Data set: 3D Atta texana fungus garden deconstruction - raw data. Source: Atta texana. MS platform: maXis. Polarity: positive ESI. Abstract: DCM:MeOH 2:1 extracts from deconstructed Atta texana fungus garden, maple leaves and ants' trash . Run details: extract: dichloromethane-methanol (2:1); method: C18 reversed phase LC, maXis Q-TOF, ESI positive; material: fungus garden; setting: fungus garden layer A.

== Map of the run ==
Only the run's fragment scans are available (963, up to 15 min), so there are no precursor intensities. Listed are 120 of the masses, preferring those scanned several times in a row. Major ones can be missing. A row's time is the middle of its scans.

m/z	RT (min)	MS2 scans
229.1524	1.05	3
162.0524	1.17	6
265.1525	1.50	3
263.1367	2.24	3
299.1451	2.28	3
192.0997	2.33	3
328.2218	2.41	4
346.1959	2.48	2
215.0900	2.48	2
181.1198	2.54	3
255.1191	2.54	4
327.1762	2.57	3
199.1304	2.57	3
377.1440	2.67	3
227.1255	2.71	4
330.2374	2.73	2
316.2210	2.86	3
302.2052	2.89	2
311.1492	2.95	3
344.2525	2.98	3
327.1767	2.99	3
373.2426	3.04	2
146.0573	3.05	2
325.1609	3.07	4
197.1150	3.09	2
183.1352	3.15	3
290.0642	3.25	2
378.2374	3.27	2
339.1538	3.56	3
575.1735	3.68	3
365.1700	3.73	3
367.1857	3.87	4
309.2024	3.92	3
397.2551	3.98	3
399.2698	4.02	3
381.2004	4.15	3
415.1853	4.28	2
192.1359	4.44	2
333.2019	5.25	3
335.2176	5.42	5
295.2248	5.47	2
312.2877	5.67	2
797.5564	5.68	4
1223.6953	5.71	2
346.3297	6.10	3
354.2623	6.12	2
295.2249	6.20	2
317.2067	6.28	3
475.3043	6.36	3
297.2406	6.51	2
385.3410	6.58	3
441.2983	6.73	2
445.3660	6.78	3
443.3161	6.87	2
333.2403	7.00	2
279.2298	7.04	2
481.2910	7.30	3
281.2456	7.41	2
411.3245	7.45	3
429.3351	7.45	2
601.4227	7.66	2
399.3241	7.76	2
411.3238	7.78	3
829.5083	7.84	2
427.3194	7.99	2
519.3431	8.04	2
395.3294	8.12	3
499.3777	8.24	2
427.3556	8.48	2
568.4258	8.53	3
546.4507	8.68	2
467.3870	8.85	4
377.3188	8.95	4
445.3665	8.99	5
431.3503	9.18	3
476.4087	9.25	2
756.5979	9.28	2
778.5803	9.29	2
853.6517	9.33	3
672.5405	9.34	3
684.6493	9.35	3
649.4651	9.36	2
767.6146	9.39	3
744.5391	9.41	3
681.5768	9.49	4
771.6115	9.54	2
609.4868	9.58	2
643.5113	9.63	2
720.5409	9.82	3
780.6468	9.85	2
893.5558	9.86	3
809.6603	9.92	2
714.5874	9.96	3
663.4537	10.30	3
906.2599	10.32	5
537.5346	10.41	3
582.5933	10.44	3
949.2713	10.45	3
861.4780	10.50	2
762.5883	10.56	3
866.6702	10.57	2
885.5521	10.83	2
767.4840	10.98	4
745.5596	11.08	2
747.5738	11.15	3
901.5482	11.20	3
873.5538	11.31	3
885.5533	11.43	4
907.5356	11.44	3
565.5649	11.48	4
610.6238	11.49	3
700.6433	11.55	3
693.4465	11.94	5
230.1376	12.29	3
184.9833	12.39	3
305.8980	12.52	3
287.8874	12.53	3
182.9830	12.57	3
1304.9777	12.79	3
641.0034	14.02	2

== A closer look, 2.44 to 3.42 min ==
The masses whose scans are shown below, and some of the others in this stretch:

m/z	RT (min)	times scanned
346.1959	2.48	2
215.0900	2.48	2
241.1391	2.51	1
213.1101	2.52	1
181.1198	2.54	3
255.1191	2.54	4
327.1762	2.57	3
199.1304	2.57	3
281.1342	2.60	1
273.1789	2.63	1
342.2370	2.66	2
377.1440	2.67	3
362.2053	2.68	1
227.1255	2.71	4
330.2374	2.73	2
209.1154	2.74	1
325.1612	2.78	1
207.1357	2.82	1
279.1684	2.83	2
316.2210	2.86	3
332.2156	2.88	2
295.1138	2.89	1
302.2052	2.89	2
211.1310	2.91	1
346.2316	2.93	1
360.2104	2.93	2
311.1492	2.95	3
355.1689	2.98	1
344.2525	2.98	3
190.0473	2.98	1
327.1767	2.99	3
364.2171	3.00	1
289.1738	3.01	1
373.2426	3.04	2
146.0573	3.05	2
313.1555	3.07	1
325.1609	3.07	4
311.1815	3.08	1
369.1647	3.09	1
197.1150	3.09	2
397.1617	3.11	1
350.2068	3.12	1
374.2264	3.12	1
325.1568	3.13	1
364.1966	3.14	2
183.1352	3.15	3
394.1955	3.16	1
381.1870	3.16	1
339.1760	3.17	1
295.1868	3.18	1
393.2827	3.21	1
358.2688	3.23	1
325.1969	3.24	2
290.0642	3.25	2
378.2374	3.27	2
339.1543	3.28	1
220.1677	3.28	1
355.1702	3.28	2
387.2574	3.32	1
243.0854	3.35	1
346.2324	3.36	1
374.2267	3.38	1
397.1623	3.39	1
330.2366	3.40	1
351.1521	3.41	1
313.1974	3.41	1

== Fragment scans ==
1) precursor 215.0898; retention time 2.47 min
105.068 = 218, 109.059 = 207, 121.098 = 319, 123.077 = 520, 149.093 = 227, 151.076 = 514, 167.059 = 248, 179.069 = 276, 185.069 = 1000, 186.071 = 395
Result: Best ion formula, uncertain: C10H15O5+. A better scan would help confirm this. Some main peaks are unassigned, so the spectrum may be mixed.

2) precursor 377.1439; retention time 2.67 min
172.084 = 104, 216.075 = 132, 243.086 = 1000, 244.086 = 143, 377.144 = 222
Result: [M+H]+ of C17H20N4O6: Riboflavin, Cc1cc2nc3c(=O)[nH]c(=O)nc-3n(CC(O)C(O)C(O)CO)c2cc1C. (p = 0.91).
Ranked candidates for C17H20N4O6 [M+H]+:
- Riboflavin, Cc1cc2nc3c(=O)[nH]c(=O)nc-3n(CC(O)C(O)C(O)CO)c2cc1C (0.91)
- something else (0.09)
Assigned peaks:
- 243.086 C11H15O6+
- 244.086 C16H10N3+
- 377.144 precursor

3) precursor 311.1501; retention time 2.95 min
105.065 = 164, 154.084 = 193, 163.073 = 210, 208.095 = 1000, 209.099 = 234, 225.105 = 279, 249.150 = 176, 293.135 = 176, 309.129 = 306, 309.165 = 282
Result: Low-mass fragments fit 105.065 C3H9N2O2+.

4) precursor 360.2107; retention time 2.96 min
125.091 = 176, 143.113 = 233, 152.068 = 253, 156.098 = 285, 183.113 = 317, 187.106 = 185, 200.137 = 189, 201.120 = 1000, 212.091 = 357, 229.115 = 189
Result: Best ion formula, uncertain: C16H30N3O6+. A better scan would help confirm this.

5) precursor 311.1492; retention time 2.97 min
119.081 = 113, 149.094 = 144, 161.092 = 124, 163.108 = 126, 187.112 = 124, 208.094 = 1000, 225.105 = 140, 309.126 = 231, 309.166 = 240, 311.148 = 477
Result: Best ion formula, uncertain: C16H23O6+. A better scan would help confirm this.

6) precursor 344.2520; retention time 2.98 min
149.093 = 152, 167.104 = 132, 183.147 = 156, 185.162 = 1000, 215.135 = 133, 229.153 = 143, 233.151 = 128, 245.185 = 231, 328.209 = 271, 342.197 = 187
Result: Best ion formula, uncertain: C17H34N3O4+. A better scan would help confirm this. Some main peaks are unassigned, so the spectrum may be mixed.

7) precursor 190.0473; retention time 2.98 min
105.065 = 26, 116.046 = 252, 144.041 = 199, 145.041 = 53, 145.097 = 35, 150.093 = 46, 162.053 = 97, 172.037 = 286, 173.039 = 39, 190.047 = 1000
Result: Best ion formula, uncertain: C8H9NNaO3+. A better scan would help confirm this. (p = 0.84).
Ranked candidates for C8H9NO3 [M+Na]+:
- Glycin, O=C(O)CNc1ccc(O)cc1 (0.34)
- something else (0.66)
Assigned peaks:
- 116.046 C6H7NNa+ loss of C2H2O3
- 144.041 C7H7NNaO+ loss of CH2O2
- 162.053 C7H9NNaO2+ loss of CO
- 172.037 C8H7NNaO2+ loss of H2O
- 190.047 precursor

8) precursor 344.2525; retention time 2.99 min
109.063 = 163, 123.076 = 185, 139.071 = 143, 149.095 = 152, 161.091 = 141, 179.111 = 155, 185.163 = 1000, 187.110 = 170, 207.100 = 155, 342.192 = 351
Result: Best ion formula, uncertain: C17H34N3O4+. A better scan would help confirm this.

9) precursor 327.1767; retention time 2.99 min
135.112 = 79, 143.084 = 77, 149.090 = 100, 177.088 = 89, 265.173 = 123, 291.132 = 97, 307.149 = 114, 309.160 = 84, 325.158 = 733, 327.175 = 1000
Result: Low-mass fragments fit 135.112 C5H15N2O2+.

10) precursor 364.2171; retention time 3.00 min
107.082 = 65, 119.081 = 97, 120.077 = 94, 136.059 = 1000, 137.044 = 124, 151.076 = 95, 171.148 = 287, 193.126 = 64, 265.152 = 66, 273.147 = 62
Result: Low-mass fragments fit 119.081 C4H11N2O2+, 107.082 C3H11N2O2+.

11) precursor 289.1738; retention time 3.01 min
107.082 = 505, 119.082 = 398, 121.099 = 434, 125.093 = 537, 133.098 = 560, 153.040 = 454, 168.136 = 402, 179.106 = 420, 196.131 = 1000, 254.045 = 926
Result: Low-mass fragments fit 119.082 C4H11N2O2+.

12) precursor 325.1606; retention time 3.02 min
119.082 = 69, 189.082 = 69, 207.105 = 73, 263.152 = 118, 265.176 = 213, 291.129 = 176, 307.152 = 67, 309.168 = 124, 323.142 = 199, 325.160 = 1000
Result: Unknown.

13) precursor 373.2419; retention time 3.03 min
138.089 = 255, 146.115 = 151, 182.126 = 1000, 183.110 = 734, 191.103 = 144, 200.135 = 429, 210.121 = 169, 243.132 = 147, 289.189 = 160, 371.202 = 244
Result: Not annotated.

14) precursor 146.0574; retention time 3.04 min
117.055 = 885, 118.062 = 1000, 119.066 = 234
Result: Best ion formula, uncertain: C7H9NNaO+. This spectrum alone may not be enough to confirm it. (p = 0.69).
Assigned peaks:
- 118.062 C6H9NNa+ loss of CO

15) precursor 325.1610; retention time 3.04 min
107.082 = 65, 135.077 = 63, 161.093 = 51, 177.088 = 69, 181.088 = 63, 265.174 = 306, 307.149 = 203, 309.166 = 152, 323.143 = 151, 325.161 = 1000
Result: Best ion formula, uncertain: C15H26NaO6+. A better scan would help confirm this.

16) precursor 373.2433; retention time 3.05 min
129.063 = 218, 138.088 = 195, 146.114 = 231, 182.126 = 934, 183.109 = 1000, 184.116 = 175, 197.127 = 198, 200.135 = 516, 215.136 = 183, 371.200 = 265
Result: Not annotated.

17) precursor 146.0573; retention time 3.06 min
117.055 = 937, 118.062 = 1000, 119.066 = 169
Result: Best ion formula, uncertain: C7H9NNaO+. (p = 0.84).
Assigned peaks:
- 118.062 C6H9NNa+ loss of CO

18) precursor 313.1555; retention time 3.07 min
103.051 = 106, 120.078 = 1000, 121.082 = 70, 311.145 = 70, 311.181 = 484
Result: Best ion formula, uncertain: C18H21N2O3+. A better scan would help confirm this. (p = 0.75).
Ranked candidates for C18H20N2O3 [M+H]+:
- Phe-Phe, NC(Cc1ccccc1)C(=O)NC(Cc1ccccc1)C(=O)O (0.22)
- something else (0.78)

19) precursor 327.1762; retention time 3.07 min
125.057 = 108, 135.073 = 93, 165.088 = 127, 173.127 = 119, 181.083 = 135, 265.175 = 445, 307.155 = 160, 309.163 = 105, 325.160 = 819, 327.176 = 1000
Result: Candidate ion formulas, none certain: C12H27N2O8+, score 0.22.

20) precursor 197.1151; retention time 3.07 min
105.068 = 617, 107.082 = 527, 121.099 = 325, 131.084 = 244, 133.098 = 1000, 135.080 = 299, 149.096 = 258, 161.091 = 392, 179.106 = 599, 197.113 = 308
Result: Best ion formula, uncertain: C9H18NaO3+. A better scan would help confirm this. (p = 0.80)

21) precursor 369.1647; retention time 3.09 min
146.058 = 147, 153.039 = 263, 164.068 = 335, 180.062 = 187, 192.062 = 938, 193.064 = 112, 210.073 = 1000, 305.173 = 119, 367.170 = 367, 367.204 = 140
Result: C17H25N2O7+; most likely C17H24N2O7 as [M+H]+. No structure assigned. (p = 0.72).
Assigned peaks:
- 153.039 C4H9O6+

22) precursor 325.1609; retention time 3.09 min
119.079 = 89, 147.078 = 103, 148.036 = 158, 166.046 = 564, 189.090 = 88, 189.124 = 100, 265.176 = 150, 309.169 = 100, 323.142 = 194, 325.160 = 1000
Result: No confident match or formula.

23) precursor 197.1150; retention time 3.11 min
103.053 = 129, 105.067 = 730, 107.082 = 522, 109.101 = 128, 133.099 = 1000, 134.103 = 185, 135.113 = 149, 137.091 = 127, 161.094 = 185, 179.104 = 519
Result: Best ion formula, uncertain: C9H18NaO3+. A better scan would help confirm this. (p = 0.77).
Assigned peaks:
- 109.101 C8H13+
- 179.104 C9H16NaO2+ loss of H2O

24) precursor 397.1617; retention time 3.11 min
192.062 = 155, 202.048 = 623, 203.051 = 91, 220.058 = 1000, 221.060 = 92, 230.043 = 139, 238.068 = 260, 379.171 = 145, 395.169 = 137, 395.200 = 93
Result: Best ion formula, uncertain: C18H25N2O8+. (p = 0.60).
Assigned peaks:
- 202.048 C8H10O6+•
- 230.043 C9H10O7+•

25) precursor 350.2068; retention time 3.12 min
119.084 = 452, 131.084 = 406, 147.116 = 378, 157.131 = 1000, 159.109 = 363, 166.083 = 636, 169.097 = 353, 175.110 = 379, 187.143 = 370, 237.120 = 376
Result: Best ion formula, uncertain: C18H28N3O4+. A better scan would help confirm this.

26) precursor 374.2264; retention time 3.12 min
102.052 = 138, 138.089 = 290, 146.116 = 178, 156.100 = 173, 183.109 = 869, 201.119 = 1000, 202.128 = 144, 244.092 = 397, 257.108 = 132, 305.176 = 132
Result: Unassigned.

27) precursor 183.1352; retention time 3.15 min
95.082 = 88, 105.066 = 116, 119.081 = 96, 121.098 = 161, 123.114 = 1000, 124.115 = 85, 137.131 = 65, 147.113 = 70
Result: Precursor loses C2H4O2 to 123.114.

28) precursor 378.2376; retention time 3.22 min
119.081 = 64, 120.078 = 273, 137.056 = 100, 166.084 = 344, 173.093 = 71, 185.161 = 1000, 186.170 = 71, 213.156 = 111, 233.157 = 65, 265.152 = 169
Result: C20H32N3O4+; most likely C20H31N3O4 as [M+H]+. No structure assigned. Some main peaks are unassigned, so the spectrum may be mixed.

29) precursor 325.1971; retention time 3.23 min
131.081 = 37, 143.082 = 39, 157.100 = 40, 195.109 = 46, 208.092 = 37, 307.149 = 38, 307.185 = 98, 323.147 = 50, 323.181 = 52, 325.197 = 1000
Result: Best ion formula, uncertain: C16H30NaO5+. A better scan would help confirm this.

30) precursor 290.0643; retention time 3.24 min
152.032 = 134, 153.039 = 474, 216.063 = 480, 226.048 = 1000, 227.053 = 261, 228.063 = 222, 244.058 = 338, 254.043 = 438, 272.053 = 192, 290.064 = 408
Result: Ion formula C14H12NO6+; adduct and structure open.

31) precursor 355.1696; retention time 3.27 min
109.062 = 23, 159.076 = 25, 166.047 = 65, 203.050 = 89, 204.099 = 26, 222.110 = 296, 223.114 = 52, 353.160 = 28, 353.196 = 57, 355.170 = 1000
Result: Low-mass fragments fit 159.076 C6H11N2O3+.

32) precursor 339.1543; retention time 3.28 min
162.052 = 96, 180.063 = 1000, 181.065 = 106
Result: C16H23N2O6+; most likely C16H22N2O6 as [M+H]+. No structure assigned. A better scan would help confirm this. (p = 0.73)

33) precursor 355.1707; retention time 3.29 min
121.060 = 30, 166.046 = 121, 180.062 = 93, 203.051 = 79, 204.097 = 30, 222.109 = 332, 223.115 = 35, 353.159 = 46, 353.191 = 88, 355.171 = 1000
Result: Unknown.

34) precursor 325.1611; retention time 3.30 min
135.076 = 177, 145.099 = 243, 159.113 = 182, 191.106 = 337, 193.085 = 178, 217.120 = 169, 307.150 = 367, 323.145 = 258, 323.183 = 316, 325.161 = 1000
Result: Best ion formula, uncertain: C15H26NaO6+. (p = 0.59).
Assigned peaks:
- 191.106 C12H15O2+
- 217.120 C12H18NaO2+
- 307.150 C15H24NaO5+ loss of H2O
- 325.161 precursor

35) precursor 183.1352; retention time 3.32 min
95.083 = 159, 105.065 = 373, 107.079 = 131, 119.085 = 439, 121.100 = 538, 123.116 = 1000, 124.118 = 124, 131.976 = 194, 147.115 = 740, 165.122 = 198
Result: Precursor loses 2 H2O to 147.115.

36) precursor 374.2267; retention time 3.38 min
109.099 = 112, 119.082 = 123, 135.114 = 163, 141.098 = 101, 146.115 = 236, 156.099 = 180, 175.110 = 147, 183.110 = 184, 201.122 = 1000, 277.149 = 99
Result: Best ion formula, uncertain: C17H32N3O6+. A better scan would help confirm this.

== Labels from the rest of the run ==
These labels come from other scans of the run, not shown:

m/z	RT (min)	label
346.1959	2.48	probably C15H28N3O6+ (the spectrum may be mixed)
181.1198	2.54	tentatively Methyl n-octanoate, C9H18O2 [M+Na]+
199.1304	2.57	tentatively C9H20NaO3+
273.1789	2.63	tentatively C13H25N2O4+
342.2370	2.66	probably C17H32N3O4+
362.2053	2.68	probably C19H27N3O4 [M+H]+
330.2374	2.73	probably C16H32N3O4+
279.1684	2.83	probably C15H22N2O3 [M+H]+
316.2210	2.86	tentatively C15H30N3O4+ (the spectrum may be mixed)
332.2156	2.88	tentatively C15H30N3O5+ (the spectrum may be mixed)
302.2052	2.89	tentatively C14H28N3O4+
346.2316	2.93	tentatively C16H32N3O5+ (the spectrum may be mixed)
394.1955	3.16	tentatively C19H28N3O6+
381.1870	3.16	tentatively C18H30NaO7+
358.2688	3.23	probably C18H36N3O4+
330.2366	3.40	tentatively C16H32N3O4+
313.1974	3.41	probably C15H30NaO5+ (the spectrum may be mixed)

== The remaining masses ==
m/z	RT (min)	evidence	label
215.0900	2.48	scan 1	tentatively C10H15O5+ (the spectrum may be mixed)
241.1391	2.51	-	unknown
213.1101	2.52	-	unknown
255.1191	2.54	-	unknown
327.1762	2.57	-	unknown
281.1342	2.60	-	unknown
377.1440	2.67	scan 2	Riboflavin, C17H20N4O6 [M+H]+
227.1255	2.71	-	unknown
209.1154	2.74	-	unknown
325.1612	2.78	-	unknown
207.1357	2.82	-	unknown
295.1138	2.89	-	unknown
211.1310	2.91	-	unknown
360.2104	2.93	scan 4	tentatively C16H30N3O6+
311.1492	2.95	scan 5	tentatively C16H23O6+
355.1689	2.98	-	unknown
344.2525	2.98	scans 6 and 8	tentatively C17H34N3O4+ (the spectrum may be mixed)
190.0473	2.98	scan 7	tentatively C8H9NNaO3+
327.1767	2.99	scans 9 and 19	unknown
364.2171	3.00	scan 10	unknown
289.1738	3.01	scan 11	unknown
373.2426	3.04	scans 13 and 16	unknown
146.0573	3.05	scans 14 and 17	tentatively C7H9NNaO+
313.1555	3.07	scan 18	tentatively C18H21N2O3+
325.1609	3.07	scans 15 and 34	tentatively C15H26NaO6+
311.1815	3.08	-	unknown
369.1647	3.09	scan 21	probably C17H24N2O7 [M+H]+
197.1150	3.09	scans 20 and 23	tentatively C9H18NaO3+
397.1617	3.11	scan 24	tentatively C18H25N2O8+
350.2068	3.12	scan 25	tentatively C18H28N3O4+
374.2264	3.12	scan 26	unknown
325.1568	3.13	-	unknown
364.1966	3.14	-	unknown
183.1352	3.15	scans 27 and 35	unknown
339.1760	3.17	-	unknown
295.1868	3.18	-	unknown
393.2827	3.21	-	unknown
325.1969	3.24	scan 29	tentatively C16H30NaO5+
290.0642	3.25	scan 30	probably C14H12NO6+
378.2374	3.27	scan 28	probably C20H31N3O4 [M+H]+ (the spectrum may be mixed)
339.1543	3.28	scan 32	probably C16H22N2O6 [M+H]+
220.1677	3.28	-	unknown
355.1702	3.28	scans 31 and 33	unknown
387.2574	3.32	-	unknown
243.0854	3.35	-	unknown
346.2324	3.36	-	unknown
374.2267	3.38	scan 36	tentatively C17H32N3O6+
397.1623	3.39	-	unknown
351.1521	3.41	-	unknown